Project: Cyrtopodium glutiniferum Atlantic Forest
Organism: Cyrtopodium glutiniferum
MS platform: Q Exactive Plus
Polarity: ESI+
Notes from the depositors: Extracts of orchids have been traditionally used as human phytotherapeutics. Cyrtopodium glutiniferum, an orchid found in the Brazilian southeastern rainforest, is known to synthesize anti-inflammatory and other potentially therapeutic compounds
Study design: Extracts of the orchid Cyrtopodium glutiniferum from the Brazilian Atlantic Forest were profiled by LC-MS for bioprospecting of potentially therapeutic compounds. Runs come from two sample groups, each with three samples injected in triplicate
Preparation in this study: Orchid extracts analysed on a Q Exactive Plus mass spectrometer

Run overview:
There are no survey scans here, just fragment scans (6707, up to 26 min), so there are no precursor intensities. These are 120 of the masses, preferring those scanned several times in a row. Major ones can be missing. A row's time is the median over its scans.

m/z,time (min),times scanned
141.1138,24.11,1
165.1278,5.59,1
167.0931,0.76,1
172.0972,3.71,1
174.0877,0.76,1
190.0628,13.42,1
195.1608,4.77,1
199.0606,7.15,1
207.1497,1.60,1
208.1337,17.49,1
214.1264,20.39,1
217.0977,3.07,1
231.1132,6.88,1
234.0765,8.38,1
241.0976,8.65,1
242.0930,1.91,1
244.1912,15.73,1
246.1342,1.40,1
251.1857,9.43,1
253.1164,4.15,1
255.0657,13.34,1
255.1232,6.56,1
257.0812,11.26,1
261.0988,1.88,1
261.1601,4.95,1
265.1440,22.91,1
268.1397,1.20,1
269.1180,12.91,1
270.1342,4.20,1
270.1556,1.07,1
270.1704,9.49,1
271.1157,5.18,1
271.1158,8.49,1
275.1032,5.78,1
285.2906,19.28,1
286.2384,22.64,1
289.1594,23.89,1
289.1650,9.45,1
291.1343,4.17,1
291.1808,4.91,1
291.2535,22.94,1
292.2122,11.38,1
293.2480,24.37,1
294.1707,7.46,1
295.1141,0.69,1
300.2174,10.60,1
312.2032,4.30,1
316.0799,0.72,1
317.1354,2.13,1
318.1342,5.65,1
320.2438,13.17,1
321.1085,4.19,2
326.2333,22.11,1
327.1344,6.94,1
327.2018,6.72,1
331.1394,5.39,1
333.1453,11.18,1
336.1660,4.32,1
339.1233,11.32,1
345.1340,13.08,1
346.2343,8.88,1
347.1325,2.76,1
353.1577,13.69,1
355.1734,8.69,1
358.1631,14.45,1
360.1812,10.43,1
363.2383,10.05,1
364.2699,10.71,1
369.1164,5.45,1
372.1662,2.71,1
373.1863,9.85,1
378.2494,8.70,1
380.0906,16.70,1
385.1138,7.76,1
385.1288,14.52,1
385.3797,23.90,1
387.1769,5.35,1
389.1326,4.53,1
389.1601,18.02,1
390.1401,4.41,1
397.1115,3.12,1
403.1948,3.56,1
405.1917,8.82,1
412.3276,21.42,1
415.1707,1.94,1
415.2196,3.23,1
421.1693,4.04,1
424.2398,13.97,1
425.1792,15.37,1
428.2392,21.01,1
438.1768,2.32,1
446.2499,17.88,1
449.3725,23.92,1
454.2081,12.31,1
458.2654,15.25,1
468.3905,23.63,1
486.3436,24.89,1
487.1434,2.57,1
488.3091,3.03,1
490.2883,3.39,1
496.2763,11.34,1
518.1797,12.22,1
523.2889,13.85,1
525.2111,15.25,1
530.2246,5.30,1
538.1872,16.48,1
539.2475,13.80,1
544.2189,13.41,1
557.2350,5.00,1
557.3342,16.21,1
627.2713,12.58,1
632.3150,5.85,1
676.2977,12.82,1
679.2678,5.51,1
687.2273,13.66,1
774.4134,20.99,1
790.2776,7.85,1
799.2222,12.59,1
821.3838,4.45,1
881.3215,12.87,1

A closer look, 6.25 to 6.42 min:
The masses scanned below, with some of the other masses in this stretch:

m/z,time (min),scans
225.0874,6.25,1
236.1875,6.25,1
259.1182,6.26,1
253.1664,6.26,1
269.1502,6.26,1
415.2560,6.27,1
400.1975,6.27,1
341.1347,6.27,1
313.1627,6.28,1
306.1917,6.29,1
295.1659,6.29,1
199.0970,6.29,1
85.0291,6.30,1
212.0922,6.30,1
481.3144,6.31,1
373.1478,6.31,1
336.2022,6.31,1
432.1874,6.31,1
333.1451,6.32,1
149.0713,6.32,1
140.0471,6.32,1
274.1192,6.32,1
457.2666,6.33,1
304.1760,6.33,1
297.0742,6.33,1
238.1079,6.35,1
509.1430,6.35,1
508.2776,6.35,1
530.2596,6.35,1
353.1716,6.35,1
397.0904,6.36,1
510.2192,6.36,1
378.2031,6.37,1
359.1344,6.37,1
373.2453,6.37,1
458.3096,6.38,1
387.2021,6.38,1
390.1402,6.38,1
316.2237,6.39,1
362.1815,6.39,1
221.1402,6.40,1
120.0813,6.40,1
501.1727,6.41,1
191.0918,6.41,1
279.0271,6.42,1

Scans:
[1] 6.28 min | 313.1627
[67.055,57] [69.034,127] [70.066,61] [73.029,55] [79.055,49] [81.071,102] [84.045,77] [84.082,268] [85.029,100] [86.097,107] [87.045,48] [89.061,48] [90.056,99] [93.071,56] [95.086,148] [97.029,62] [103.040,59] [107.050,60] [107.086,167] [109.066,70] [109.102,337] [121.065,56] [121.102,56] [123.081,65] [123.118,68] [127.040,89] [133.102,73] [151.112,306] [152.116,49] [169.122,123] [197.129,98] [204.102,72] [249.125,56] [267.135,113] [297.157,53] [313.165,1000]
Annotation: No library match. No confident formula. Fragments with one fitting formula: 151.112 C10H15O+, 133.102 C10H13+, 123.118 C9H15+, 123.081 C8H11O+, 121.102 C9H13+, 121.065 C8H9O+, 109.102 C8H13+, 109.066 C7H9O+, 107.086 C8H11+, 107.050 C7H7O+, 103.040 C4H7O3+, 97.029 C5H5O2+, 95.086 C7H11+, 93.071 C7H9+, 90.056 C3H8NO2+, 89.061 C4H9O2+, 87.045 C4H7O2+, 86.097 C5H12N+, 85.029 C4H5O2+, 84.082 C5H10N+, 84.045 C4H6NO+, 81.071 C6H9+, 69.034 C4H5O+. Possible markers: 86.097 (leucine or isoleucine immonium), 84.082 (lysine or pipecolate immonium), 84.045 (glutamate or glutamine fragment).

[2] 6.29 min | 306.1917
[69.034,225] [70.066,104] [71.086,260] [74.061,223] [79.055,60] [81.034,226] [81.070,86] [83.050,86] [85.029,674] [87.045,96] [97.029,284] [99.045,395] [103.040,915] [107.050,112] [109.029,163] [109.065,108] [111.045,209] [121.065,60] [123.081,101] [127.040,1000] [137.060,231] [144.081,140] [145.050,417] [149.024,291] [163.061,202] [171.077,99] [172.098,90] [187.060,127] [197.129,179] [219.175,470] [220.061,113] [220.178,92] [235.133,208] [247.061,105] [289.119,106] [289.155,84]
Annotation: Ion formula C14H28NO6+; adduct and structure open. Estimated probability 0.99.
Fragment ions:
- 172.098: C8H14NO3+
- 163.061: C6H11O5+
- 149.024: C8H5O3+
- 145.050: C6H9O4+
- 137.060: C8H9O2+
- 127.040: C6H7O3+
- 123.081: C8H11O+
- 121.065: C8H9O+
- 111.045: C6H7O2+
- 109.065: C7H9O+
- 109.029: C6H5O2+
- 107.050: C7H7O+
- 103.040: C4H7O3+
- 99.045: C5H7O2+
- 97.029: C5H5O2+
- 87.045: C4H7O2+
- 85.029: C4H5O2+
- 83.050: C5H7O+
- 81.070: C6H9+
- 81.034: C5H5O+
- 79.055: C6H7+
- 71.086: C5H11+
- 69.034: C4H5O+

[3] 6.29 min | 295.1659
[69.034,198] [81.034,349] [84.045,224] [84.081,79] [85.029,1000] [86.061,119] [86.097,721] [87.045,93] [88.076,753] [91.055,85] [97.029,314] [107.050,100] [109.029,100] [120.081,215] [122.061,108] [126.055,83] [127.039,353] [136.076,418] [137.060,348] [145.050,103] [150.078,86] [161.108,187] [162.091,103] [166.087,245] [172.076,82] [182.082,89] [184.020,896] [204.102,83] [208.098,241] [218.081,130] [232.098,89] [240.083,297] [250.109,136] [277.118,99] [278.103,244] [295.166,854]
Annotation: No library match. No confident formula. Mass differences fit C2H7N to 250.109. Fragments with one fitting formula: 161.108 C10H13N2+, 136.076 C8H10NO+, 127.039 C6H7O3+, 122.061 C7H8NO+, 120.081 C8H10N+, 109.029 C6H5O2+, 107.050 C7H7O+, 97.029 C5H5O2+, 91.055 C7H7+, 88.076 C4H10NO+, 87.045 C4H7O2+, 86.097 C5H12N+, 86.061 C4H8NO+, 85.029 C4H5O2+, 84.081 C5H10N+, 84.045 C4H6NO+, 81.034 C5H5O+. Possible markers: 136.076 (tyrosine immonium), 120.081 (phenylalanine immonium), 86.097 (leucine or isoleucine immonium).

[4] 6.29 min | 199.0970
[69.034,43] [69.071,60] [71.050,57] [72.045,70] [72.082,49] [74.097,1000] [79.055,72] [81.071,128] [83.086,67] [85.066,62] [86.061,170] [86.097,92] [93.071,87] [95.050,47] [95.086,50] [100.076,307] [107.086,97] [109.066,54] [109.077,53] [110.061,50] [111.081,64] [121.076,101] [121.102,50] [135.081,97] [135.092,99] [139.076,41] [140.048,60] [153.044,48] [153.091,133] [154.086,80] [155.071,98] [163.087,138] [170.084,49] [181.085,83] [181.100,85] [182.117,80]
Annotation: Likely formula C10H14O4 ([M+H]+, ion C10H15O4+). Much of the strong signal is not assigned to this ion.

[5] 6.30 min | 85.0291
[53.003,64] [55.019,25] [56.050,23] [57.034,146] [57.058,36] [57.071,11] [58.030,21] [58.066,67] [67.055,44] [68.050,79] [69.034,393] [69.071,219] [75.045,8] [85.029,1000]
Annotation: Best ion formula, uncertain: C4H5O2+.

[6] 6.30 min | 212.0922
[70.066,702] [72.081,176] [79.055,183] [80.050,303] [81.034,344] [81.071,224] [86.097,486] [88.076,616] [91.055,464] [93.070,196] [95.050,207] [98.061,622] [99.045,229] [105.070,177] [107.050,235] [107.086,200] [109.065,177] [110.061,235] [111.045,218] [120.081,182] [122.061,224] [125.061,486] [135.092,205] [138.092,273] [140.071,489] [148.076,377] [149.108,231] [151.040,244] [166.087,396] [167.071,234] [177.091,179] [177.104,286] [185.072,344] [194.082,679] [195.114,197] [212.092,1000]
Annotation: Ion formula C10H14NO4+; adduct and structure open. Estimated probability 0.99.
Fragment ions:
- 212.092: C10H14NO4+ precursor
- 194.082: C10H12NO3+ (H2O lost)
- 167.071: C9H11O3+ (CH3NO lost)
- 166.087: C9H12NO2+ (CH2O2 lost)
- 151.040: C8H7O3+ (C2H7NO lost)
- 148.076: C9H10NO+ (CH2O2 + H2O lost)
- 140.071: C7H10NO2+ (C3H4O2 lost)
- 138.092: C8H12NO+ (C2H2O3 lost)
- 125.061: C7H9O2+ (C3H5NO2 lost)
- 122.061: C7H8NO+ (C3H6O3 lost)
- 120.081: C8H10N+ (C2H4O4 lost)
- 111.045: C6H7O2+
- 110.061: C6H8NO+
- 109.065: C7H9O+
- 107.086: C8H11+
- 107.050: C7H7O+
- 105.070: C8H9+
- 99.045: C5H7O2+
- 98.061: C5H8NO+
- 95.050: C6H7O+
- 93.070: C7H9+
- 91.055: C7H7+
- 88.076: C4H10NO+
- 81.071: C6H9+
- 81.034: C5H5O+
- 80.050: C5H6N+
- 79.055: C6H7+
- 72.081: C4H10N+
- 70.066: C4H8N+

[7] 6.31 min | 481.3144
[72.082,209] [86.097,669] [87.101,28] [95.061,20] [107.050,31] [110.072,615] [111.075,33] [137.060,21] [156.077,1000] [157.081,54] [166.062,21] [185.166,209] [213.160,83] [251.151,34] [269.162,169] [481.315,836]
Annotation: Likely formula C23H40N6O5 ([M+H]+, ion C23H41N6O5+). Estimated probability 0.99. Class: Polypeptides.
Fragment ions:
- 481.315: C23H41N6O5+ precursor
- 269.162: C12H21N4O3+
- 213.160: C11H21N2O2+
- 185.166: C10H21N2O+
- 156.077: C6H10N3O2+
- 110.072: C5H8N3+
- 86.097: C5H12N+
- 72.082: C4H10N+

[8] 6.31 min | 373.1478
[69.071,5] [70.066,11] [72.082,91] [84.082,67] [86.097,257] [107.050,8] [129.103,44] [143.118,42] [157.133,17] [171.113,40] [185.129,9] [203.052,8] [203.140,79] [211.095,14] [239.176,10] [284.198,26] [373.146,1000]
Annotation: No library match. No confident formula. Fragments with one fitting formula: 171.113 C8H15N2O2+, 143.118 C7H15N2O+, 129.103 C6H13N2O+, 86.097 C5H12N+, 84.082 C5H10N+, 72.082 C4H10N+. Possible markers: 86.097 (leucine or isoleucine immonium), 84.082 (lysine or pipecolate immonium).

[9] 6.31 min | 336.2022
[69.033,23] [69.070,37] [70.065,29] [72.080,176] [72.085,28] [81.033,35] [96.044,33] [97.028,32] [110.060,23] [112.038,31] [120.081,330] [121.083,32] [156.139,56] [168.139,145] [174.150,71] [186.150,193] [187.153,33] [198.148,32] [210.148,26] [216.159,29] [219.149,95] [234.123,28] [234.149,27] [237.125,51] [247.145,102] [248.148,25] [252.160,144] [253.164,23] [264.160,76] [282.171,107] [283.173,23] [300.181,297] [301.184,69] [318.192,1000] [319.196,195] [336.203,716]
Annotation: Likely formula C15H29NO7 ([M+H]+, ion C15H30NO7+). Estimated probability 0.98.
Fragment ions:
- 336.203: C15H30NO7+ precursor
- 318.192: C15H28NO6+ (H2O lost)
- 282.171: C15H24NO4+ (3 H2O lost)
- 252.160: C14H22NO3+
- 186.150: C10H20NO2+
- 174.150: C9H20NO2+
- 168.139: C10H18NO+
- 156.139: C9H18NO+
- 120.081: C8H10N+
- 72.080: C4H10N+

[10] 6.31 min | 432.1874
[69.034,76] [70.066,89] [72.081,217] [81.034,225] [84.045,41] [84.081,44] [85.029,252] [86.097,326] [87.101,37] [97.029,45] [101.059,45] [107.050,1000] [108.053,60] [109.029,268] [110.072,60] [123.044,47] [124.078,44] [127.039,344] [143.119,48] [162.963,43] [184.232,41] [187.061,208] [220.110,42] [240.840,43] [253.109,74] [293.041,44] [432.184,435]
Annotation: Ion formula C19H30NO10+; adduct and structure open. Estimated probability 1.00.
Fragment ions:
- 432.184: C19H30NO10+ precursor
- 253.109: C13H17O5+
- 187.061: C8H11O5+
- 127.039: C6H7O3+
- 123.044: C7H7O2+
- 109.029: C6H5O2+
- 107.050: C7H7O+
- 101.059: C5H9O2+
- 97.029: C5H5O2+
- 85.029: C4H5O2+
- 81.034: C5H5O+
- 69.034: C4H5O+

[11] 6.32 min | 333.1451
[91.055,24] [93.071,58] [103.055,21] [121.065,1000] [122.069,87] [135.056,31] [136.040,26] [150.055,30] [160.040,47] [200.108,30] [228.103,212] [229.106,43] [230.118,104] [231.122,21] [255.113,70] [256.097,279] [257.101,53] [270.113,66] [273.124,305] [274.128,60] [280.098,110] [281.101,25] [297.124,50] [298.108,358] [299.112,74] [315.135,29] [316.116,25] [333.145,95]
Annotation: Best ion formula, uncertain: C17H21N2O5+. Estimated probability 0.79.
Fragment ions:
- 333.145: C17H21N2O5+ precursor
- 297.124: C17H17N2O3+ (2 H2O lost)
- 280.098: C17H14NO3+ (2 H2O + NH3 lost)
- 273.124: C15H17N2O3+ (C2H4O2 lost)
- 270.113: C16H16NO3+ (CH5NO2 lost)
- 256.097: C15H14NO3+ (C2H7NO2 lost)
- 255.113: C15H15N2O2+ (C2H6O3 lost)
- 230.118: C14H16NO2+
- 228.103: C14H14NO2+
- 160.040: C9H6NO2+
- 121.065: C8H9O+
- 93.071: C7H9+

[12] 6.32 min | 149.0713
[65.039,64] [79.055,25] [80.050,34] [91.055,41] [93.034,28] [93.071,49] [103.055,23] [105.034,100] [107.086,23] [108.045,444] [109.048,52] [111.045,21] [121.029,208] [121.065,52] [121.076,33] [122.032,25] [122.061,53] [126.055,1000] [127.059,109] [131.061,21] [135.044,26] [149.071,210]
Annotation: Best ion formula, uncertain: C8H9N2O+.

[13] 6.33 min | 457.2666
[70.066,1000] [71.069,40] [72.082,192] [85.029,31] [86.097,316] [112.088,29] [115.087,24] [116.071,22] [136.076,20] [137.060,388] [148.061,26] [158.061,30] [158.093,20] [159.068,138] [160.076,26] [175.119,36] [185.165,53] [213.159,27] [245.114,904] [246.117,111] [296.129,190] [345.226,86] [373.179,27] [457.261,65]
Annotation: Likely formula C21H36N4O7 ([M+H]+, ion C21H37N4O7+). Estimated probability 0.99.
Fragment ions:
- 296.129: C18H18NO3+
- 245.114: C10H17N2O5+
- 185.165: C10H21N2O+
- 159.068: C8H7N4+
- 137.060: C8H9O2+
- 86.097: C5H12N+
- 72.082: C4H10N+
- 70.066: C4H8N+

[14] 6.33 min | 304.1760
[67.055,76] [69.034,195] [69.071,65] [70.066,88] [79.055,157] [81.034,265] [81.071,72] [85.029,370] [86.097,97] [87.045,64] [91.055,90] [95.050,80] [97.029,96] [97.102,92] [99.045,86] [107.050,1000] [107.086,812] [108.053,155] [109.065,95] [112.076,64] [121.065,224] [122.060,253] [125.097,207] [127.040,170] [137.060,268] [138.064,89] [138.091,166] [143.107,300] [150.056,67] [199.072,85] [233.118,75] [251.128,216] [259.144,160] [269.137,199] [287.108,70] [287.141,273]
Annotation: Ion formula C14H26NO6+; adduct and structure open. Estimated probability 0.98.
Fragment ions:
- 233.118: C14H17O3+
- 150.056: C8H8NO2+
- 143.107: C8H15O2+
- 137.060: C8H9O2+
- 127.040: C6H7O3+
- 125.097: C8H13O+
- 121.065: C8H9O+
- 109.065: C7H9O+
- 107.086: C8H11+
- 107.050: C7H7O+
- 99.045: C5H7O2+
- 97.102: C7H13+
- 97.029: C5H5O2+
- 95.050: C6H7O+
- 91.055: C7H7+
- 87.045: C4H7O2+
- 85.029: C4H5O2+
- 81.071: C6H9+
- 81.034: C5H5O+
- 79.055: C6H7+
- 69.071: C5H9+
- 69.034: C4H5O+
- 67.055: C5H7+

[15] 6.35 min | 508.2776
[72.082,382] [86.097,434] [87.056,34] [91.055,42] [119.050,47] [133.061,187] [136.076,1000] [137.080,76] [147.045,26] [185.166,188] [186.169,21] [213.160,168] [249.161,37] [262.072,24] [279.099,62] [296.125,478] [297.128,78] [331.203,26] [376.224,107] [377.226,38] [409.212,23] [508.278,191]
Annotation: Likely formula C24H37N5O7 ([M+H]+, ion C24H38N5O7+). Estimated probability 1.00. Class: Polypeptides.
Fragment ions:
- 508.278: C24H38N5O7+ precursor
- 296.125: C13H18N3O5+
- 279.099: C13H15N2O5+
- 213.160: C11H21N2O2+
- 185.166: C10H21N2O+
- 136.076: C8H10NO+
- 133.061: C4H9N2O3+
- 119.050: C8H7O+
- 91.055: C7H7+
- 86.097: C5H12N+
- 72.082: C4H10N+

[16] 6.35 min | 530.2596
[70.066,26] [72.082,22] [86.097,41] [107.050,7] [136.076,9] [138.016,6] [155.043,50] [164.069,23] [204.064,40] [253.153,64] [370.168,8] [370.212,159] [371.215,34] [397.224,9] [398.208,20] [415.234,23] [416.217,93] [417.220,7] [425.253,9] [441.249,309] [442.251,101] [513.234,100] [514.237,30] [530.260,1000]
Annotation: Appears at about the same time as scan 15, and the two masses fit one molecule, C24H37N5O7, as [M+H]+ there and [M+Na]+ here. The ion is then C24H37N5NaO7+.
Fragment ions:
- 530.260: C24H37N5NaO7+ precursor
- 513.234: C24H34N4NaO7+ (NH3 lost)
- 441.249: C22H34N4NaO4+ (C2H3NO3 lost)
- 415.234: C20H32N4NaO4+
- 398.208: C20H29N3NaO4+
- 370.212: C19H29N3NaO3+
- 164.069: C7H11NNaO2+
- 155.043: C4H8N2NaO3+
- 86.097: C5H12N+
- 72.082: C4H10N+
- 70.066: C4H8N+

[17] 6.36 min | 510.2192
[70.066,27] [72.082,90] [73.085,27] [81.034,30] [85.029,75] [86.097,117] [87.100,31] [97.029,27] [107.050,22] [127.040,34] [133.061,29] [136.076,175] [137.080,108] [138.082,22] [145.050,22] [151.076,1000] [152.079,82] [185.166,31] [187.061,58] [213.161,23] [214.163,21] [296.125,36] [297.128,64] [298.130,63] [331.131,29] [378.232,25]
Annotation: Likely formula C21H32O13 ([M+NH4]+, ion C21H36NO13+). Estimated probability 0.84.
Fragment ions:
- 298.130: C14H20NO6+
- 187.061: C8H11O5+
- 151.076: C9H11O2+
- 85.029: C4H5O2+

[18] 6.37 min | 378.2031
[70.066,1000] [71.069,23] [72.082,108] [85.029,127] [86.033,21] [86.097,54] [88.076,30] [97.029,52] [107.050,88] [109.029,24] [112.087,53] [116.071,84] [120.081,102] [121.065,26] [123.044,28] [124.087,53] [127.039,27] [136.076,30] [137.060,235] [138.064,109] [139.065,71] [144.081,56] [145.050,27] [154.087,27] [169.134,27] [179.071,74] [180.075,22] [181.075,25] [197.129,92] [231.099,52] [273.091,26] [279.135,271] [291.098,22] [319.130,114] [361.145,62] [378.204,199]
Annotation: Likely formula C19H27N3O5 ([M+H]+, ion C19H28N3O5+). Estimated probability 1.00.
Fragment ions:
- 378.204: C19H28N3O5+ precursor
- 319.130: C16H19N2O5+ (C3H9N lost)
- 279.135: C14H19N2O4+ (C5H9NO lost)
- 231.099: C9H15N2O5+
- 197.129: C10H17N2O2+
- 179.071: C10H11O3+
- 144.081: C10H10N+
- 137.060: C8H9O2+
- 124.087: C6H10N3+
- 120.081: C8H10N+
- 116.071: C5H10NO2+
- 112.087: C5H10N3+
- 107.050: C7H7O+
- 97.029: C5H5O2+
- 86.097: C5H12N+
- 85.029: C4H5O2+
- 72.082: C4H10N+
- 70.066: C4H8N+

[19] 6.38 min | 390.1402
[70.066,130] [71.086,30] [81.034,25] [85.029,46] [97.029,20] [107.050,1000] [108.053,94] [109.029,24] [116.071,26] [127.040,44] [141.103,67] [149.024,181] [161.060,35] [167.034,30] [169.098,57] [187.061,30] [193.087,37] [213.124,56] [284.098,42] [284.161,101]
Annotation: Likely formula C16H20O10 ([M+NH4]+, ion C16H24NO10+). Estimated probability 0.96.
Structure candidates for C16H20O10 [M+NH4]+, most likely first:
- O=C(O)CC(=O)OCC1OC(Oc2ccccc2CO)C(O)C(O)C1O (in silico), p=0.14
- none of these, p=0.86
Fragment ions:
- 284.098: C9H18NO9+
- 149.024: C8H5O3+
- 127.040: C6H7O3+
- 107.050: C7H7O+
- 85.029: C4H5O2+

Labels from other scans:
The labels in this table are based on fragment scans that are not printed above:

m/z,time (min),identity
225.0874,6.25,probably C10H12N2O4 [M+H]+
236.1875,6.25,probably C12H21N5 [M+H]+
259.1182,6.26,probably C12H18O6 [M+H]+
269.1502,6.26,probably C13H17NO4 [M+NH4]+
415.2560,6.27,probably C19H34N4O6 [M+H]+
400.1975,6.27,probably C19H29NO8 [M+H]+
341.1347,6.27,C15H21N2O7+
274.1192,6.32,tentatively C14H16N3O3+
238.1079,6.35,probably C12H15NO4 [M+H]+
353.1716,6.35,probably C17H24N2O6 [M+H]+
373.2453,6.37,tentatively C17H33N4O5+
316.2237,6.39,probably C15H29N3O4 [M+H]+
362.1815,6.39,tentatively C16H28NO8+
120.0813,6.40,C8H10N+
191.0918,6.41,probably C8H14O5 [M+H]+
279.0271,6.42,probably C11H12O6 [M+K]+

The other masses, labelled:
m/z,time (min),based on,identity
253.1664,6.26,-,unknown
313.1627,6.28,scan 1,unknown
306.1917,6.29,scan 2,C14H28NO6+
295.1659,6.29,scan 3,unknown
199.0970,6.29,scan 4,probably C10H14O4 [M+H]+ (the spectrum may be mixed)
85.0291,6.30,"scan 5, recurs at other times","tentatively C4H5O2+ (perhaps background, or a peak's tail)"
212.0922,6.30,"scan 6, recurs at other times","C10H14NO4+ (perhaps background, or a peak's tail)"
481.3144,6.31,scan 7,probably C23H40N6O5 [M+H]+
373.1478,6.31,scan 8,unknown
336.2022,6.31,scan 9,probably C15H29NO7 [M+H]+
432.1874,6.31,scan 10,C19H30NO10+
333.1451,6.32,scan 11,tentatively C17H21N2O5+
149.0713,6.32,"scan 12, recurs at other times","tentatively C8H9N2O+ (perhaps background, or a peak's tail)"
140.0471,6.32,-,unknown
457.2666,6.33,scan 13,probably C21H36N4O7 [M+H]+
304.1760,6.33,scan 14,C14H26NO6+
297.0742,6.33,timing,probably [M+K]+ of the molecule that gives 259.1182 (C12H18O6)
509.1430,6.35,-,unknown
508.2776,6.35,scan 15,probably C24H37N5O7 [M+H]+
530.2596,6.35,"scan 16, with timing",probably [M+Na]+ of the molecule that gives 508.2776 (C24H37N5O7)
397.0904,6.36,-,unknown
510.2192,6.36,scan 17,probably C21H32O13 [M+NH4]+
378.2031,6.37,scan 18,probably C19H27N3O5 [M+H]+
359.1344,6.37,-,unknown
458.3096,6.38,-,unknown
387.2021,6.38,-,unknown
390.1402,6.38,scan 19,probably C16H20O10 [M+NH4]+
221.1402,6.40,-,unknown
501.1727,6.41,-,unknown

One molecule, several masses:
- At 6.26 min, 2 masses probably come from one molecule, C12H18O6: 259.1182 [M+H]+ and 297.0742 [M+K]+.
- At 6.35 min, 2 masses probably come from one molecule, C24H37N5O7: 508.2776 [M+H]+ and 530.2596 [M+Na]+.